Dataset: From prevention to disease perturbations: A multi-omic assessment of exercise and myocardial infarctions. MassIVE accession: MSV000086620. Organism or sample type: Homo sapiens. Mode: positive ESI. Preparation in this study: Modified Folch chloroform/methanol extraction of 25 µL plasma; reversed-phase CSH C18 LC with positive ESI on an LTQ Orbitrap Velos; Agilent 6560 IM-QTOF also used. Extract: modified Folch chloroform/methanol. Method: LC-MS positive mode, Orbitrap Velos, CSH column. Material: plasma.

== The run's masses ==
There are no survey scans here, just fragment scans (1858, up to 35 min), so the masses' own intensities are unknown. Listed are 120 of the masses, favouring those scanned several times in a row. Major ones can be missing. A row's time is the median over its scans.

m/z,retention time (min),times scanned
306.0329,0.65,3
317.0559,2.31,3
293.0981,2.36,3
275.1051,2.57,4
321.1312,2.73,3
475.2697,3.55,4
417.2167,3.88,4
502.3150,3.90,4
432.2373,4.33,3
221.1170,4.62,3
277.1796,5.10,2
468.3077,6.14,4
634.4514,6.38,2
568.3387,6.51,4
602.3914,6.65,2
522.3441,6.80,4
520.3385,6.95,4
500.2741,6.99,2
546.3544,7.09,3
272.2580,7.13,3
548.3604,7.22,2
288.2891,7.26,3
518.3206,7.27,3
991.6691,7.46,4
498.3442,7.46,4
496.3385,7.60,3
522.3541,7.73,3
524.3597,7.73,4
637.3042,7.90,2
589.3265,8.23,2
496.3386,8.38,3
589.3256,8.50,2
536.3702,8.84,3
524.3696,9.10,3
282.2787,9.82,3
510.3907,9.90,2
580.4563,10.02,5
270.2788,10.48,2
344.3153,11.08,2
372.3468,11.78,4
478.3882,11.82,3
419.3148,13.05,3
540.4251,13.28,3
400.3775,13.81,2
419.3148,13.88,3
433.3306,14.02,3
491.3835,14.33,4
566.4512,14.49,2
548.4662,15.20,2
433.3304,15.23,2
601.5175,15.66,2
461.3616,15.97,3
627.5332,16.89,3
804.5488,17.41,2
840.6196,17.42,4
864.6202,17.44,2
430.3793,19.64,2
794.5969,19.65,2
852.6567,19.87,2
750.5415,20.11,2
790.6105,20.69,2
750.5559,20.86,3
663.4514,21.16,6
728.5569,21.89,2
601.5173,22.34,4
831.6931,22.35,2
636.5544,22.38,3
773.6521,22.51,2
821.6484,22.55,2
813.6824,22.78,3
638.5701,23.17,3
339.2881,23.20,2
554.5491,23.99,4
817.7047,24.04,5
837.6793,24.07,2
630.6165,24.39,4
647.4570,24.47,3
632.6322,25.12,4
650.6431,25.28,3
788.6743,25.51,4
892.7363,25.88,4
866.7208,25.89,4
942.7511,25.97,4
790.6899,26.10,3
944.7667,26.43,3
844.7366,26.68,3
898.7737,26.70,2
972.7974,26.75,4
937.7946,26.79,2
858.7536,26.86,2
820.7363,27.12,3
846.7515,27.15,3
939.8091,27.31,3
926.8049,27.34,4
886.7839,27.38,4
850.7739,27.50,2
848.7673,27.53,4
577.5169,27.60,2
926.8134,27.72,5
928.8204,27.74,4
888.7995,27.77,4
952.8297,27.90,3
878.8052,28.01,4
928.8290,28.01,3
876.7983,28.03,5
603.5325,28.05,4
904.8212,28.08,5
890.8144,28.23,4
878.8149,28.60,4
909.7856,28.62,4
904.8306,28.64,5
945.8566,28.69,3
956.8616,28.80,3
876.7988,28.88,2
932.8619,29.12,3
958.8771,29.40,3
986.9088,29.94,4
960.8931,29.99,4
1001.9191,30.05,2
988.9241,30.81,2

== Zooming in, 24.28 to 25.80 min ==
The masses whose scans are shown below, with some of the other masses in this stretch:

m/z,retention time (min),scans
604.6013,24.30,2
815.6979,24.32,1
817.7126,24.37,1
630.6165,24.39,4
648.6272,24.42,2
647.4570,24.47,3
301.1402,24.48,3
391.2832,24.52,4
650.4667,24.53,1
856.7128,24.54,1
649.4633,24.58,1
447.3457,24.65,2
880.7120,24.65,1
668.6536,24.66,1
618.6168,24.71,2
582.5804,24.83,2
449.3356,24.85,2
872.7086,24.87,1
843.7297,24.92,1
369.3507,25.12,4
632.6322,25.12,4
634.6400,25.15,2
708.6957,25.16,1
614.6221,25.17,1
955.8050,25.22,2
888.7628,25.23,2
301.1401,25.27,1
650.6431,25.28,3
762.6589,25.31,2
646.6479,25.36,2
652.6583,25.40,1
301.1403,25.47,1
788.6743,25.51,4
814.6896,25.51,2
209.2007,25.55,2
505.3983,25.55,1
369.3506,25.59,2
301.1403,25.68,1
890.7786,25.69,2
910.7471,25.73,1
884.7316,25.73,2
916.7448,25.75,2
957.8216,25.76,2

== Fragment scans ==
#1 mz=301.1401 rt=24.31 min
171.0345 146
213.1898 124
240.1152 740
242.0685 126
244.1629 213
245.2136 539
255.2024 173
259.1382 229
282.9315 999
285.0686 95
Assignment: Best ion formula, uncertain: C16H22NaO4+. A better scan would help confirm this.

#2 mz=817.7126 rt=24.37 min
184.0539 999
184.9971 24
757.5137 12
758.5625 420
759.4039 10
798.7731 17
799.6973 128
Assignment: Best ion formula, uncertain: C47H98N2O6P+. A better scan would help confirm this.

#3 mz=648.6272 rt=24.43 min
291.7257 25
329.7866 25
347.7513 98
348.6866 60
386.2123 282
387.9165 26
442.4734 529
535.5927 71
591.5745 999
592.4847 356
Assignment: Reads as inorganic or metal-containing ion. Confidence 0.65.

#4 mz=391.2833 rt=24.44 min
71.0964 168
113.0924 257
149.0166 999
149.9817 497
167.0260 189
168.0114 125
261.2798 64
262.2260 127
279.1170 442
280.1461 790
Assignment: Best ion formula, uncertain: C24H39O4+. A better scan would help confirm this. Some main peaks are unassigned, so the spectrum may be mixed.

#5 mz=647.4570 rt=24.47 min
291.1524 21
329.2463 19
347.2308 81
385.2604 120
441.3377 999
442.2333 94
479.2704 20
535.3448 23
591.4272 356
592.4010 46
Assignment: The ion is C42H64O3P+. A better scan would help confirm this.

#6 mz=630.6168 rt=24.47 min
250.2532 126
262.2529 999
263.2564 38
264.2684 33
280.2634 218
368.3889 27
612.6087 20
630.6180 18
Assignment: A weak lead: Cer 42:2;O2, C42H81NO3, [M+H-H2O]+. Confidence 0.65.
Annotated peaks: 630.6180 precursor; 280.2634 C18H34NO+; 262.2529 C18H32N+; 250.2532 C17H32N+

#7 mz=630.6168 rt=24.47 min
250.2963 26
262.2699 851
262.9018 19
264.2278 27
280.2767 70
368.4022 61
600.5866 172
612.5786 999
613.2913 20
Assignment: The ion is C42H80NO2+. A better scan would help confirm this.

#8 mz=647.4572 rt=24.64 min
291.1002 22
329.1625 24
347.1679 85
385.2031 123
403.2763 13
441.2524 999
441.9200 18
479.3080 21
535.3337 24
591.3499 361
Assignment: The ion is C42H64O3P+. A better scan would help confirm this.

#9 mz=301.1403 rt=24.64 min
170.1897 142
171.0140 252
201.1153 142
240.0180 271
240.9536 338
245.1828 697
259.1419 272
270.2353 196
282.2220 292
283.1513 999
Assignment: Best ion formula, uncertain: C16H22NaO4+. A better scan would help confirm this.

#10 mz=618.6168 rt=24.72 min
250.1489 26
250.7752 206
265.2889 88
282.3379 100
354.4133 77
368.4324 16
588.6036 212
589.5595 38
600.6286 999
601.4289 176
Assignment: Reads as inorganic or metal-containing ion. Confidence 0.80.

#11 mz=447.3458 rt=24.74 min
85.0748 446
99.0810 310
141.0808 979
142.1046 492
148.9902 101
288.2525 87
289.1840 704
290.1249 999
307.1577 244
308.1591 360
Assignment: Best ion formula, uncertain: C28H47O4+. A better scan would help confirm this. Some main peaks are unassigned, so the spectrum may be mixed.

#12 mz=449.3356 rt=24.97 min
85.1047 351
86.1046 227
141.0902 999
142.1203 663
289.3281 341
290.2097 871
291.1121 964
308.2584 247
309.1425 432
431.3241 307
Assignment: Best ion formula, uncertain: C26H45N2O4+. A better scan would help confirm this. Some main peaks are unassigned, so the spectrum may be mixed.

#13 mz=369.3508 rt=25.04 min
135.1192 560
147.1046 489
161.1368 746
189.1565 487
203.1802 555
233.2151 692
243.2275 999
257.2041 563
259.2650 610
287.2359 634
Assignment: Best ion formula, uncertain: C27H45+. A better scan would help confirm this. Some main peaks are unassigned, so the spectrum may be mixed.

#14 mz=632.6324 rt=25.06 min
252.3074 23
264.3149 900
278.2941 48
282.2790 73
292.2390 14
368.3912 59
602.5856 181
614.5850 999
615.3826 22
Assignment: Best ion formula, uncertain: C42H82NO2+. A better scan would help confirm this. Some main peaks are unassigned, so the spectrum may be mixed.

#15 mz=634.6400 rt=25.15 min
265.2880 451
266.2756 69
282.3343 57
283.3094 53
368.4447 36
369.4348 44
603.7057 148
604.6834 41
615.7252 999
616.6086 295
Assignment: Best ion formula, uncertain: C42H82NO2+. What was isolated is the M+2 isotope of that ion.

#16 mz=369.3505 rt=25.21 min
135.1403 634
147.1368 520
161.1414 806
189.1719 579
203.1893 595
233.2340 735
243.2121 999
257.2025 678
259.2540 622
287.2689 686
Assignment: Best ion formula, uncertain: C27H45+. A better scan would help confirm this. Some main peaks are unassigned, so the spectrum may be mixed.

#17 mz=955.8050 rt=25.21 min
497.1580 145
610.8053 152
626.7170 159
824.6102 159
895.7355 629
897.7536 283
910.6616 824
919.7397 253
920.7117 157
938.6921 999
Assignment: Best ion formula, uncertain: C59H107N2O7+. Another ion of the same compound would help confirm this.

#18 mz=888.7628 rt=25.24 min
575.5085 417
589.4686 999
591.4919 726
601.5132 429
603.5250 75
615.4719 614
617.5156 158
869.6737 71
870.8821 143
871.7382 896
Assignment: Best ion formula, uncertain: C55H102NO7+.

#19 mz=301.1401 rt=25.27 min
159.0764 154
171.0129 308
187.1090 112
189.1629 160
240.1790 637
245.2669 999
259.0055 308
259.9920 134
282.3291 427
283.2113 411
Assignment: The ion is C16H22NaO4+. Another ion of the same compound would help confirm this.

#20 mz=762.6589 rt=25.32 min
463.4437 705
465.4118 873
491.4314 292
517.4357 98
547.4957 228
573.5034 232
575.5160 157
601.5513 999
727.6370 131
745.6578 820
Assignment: Best ion formula, uncertain: C47H88NO6+.

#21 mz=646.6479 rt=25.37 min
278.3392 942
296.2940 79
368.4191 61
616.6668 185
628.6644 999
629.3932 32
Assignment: The ion is C43H84NO2+. A better scan would help confirm this. Some main peaks are unassigned, so the spectrum may be mixed.

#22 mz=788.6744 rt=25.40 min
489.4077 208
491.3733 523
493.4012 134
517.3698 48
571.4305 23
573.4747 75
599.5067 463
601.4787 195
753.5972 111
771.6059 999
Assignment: Best ion formula, uncertain: C49H90NO6+. Some main peaks are unassigned, so the spectrum may be mixed.

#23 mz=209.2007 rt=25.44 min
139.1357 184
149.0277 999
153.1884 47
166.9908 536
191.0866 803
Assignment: The ion is C13H25N2+. A better scan would help confirm this. Some main peaks are unassigned, so the spectrum may be mixed.

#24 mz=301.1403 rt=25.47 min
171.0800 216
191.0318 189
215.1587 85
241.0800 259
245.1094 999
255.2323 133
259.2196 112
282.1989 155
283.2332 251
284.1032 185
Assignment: The ion is C16H22NaO4+. Another ion of the same compound would help confirm this.

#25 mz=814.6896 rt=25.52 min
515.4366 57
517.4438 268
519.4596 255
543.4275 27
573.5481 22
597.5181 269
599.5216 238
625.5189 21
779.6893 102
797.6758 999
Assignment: The ion is C51H92NO6+. Some main peaks are unassigned, so the spectrum may be mixed.

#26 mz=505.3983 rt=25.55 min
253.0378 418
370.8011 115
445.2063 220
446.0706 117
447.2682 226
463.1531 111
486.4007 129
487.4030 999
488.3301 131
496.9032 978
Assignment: Best ion formula, uncertain: C30H53N2O4+. A better scan would help confirm this. Some main peaks are unassigned, so the spectrum may be mixed.

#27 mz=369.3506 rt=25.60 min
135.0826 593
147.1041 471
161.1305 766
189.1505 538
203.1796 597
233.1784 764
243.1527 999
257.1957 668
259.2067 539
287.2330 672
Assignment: Best ion formula, uncertain: C27H45+. A better scan would help confirm this. Some main peaks are unassigned, so the spectrum may be mixed.

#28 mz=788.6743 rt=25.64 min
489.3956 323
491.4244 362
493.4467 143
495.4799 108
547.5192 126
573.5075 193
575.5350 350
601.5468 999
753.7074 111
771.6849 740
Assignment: Best ion formula, uncertain: C49H90NO6+.

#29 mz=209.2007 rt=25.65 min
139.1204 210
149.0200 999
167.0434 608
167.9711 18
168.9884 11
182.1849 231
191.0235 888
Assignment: The ion is C13H25N2+. A better scan would help confirm this. Some main peaks are unassigned, so the spectrum may be mixed.

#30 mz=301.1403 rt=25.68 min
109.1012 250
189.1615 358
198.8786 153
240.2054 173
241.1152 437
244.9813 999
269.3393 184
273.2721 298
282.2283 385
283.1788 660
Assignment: Best ion formula, uncertain: C16H22NaO4+. A better scan would help confirm this.

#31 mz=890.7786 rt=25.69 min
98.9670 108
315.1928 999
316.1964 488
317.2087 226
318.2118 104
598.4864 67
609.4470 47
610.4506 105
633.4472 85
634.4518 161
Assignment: The ion is C55H104NO7+. A better scan would help confirm this.

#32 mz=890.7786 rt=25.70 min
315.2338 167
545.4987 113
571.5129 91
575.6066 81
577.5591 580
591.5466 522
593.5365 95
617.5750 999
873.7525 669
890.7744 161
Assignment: Best ion formula, uncertain: C55H104NO7+. Confidence 0.90. Likely class: Glycerolipids. A better scan would help confirm this.
Annotated peaks: 890.7744 precursor; 873.7525 C55H101O7+ loss of NH3; 617.5750 C40H75NO3+•

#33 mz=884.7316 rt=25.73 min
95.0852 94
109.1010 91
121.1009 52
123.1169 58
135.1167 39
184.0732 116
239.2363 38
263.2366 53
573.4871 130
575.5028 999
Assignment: Best ion formula, uncertain: C55H98NO7+. Another ion of the same compound would help confirm this. Confidence 0.69.
Annotated peaks: 575.5028 C37H67O4+; 573.4871 C37H65O4+; 263.2366 C18H31O+; 123.1169 C9H15+; 121.1009 C9H13+; 109.1010 C8H13+; 95.0852 C7H11+

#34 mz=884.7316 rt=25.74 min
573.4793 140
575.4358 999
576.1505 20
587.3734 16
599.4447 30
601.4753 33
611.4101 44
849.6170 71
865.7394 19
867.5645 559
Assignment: Best ion formula, uncertain: C55H98NO7+. Another ion of the same compound would help confirm this.

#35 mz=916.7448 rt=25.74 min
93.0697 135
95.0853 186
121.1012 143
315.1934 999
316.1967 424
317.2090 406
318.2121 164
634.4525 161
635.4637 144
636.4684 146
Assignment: By mass alone: 121.1012 C9H13+, 95.0853 C7H11+, 93.0697 C7H9+.

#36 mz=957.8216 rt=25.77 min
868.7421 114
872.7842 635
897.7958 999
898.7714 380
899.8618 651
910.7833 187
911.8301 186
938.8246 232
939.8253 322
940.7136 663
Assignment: Best ion formula, uncertain: C59H109N2O7+. Another ion of the same compound would help confirm this.

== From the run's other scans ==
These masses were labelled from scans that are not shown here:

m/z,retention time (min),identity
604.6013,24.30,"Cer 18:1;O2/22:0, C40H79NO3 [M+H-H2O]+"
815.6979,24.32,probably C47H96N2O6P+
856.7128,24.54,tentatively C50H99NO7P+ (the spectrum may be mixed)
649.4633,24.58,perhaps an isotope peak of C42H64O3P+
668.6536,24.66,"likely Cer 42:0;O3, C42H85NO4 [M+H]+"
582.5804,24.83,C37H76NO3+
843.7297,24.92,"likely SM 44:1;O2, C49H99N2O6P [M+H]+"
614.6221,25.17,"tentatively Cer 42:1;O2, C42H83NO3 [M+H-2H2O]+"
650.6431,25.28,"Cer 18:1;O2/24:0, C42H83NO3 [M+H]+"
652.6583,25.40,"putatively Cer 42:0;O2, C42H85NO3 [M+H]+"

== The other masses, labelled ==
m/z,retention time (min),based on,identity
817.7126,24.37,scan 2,tentatively C47H98N2O6P+
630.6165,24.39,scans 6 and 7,"tentatively Cer 42:2;O2, C42H81NO3 [M+H-H2O]+"
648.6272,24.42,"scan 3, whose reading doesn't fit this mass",no label
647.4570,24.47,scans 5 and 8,probably C42H64O3P+
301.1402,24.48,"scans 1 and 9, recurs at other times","tentatively C16H22NaO4+ (perhaps background, or a peak's tail)"
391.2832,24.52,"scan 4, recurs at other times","tentatively C24H39O4+ (the spectrum may be mixed) (perhaps background, or a peak's tail)"
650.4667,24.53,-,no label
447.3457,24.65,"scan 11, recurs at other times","tentatively C28H47O4+ (the spectrum may be mixed) (perhaps background, or a peak's tail)"
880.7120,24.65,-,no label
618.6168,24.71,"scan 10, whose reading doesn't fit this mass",no label
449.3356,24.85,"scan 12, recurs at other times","tentatively C26H45N2O4+ (the spectrum may be mixed) (perhaps background, or a peak's tail)"
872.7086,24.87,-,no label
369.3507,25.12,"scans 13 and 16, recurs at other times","tentatively C27H45+ (the spectrum may be mixed) (perhaps background, or a peak's tail)"
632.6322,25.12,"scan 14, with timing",probably [M+H-H2O]+ of the molecule that gives 614.6221 (tentatively Cer 42:1;O2)
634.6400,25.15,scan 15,perhaps an isotope peak of C42H82NO2+
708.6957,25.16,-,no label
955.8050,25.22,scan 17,tentatively C59H107N2O7+
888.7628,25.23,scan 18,tentatively C55H102NO7+
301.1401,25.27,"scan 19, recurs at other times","probably C16H22NaO4+ (perhaps background, or a peak's tail)"
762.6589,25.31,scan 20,tentatively C47H88NO6+
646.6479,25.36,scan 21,probably C43H84NO2+ (the spectrum may be mixed)
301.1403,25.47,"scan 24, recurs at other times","probably C16H22NaO4+ (perhaps background, or a peak's tail)"
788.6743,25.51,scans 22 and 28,tentatively C49H90NO6+ (the spectrum may be mixed)
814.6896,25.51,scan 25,probably C51H92NO6+ (the spectrum may be mixed)
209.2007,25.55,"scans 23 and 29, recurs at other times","probably C13H25N2+ (the spectrum may be mixed) (perhaps background, or a peak's tail)"
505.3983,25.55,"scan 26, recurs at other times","tentatively C30H53N2O4+ (the spectrum may be mixed) (perhaps background, or a peak's tail)"
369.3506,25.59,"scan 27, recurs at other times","tentatively C27H45+ (the spectrum may be mixed) (perhaps background, or a peak's tail)"
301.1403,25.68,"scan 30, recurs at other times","tentatively C16H22NaO4+ (perhaps background, or a peak's tail)"
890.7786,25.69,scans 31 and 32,probably C55H104NO7+
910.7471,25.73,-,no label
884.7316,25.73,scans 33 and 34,tentatively C55H98NO7+
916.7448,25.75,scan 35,no label
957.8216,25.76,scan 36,tentatively C59H109N2O7+

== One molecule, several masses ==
- At 25.17 min, 2 masses probably come from one molecule, tentatively Cer 42:1;O2 (C42H83NO3): 614.6221 [M+H-2H2O]+ and 632.6322 [M+H-H2O]+.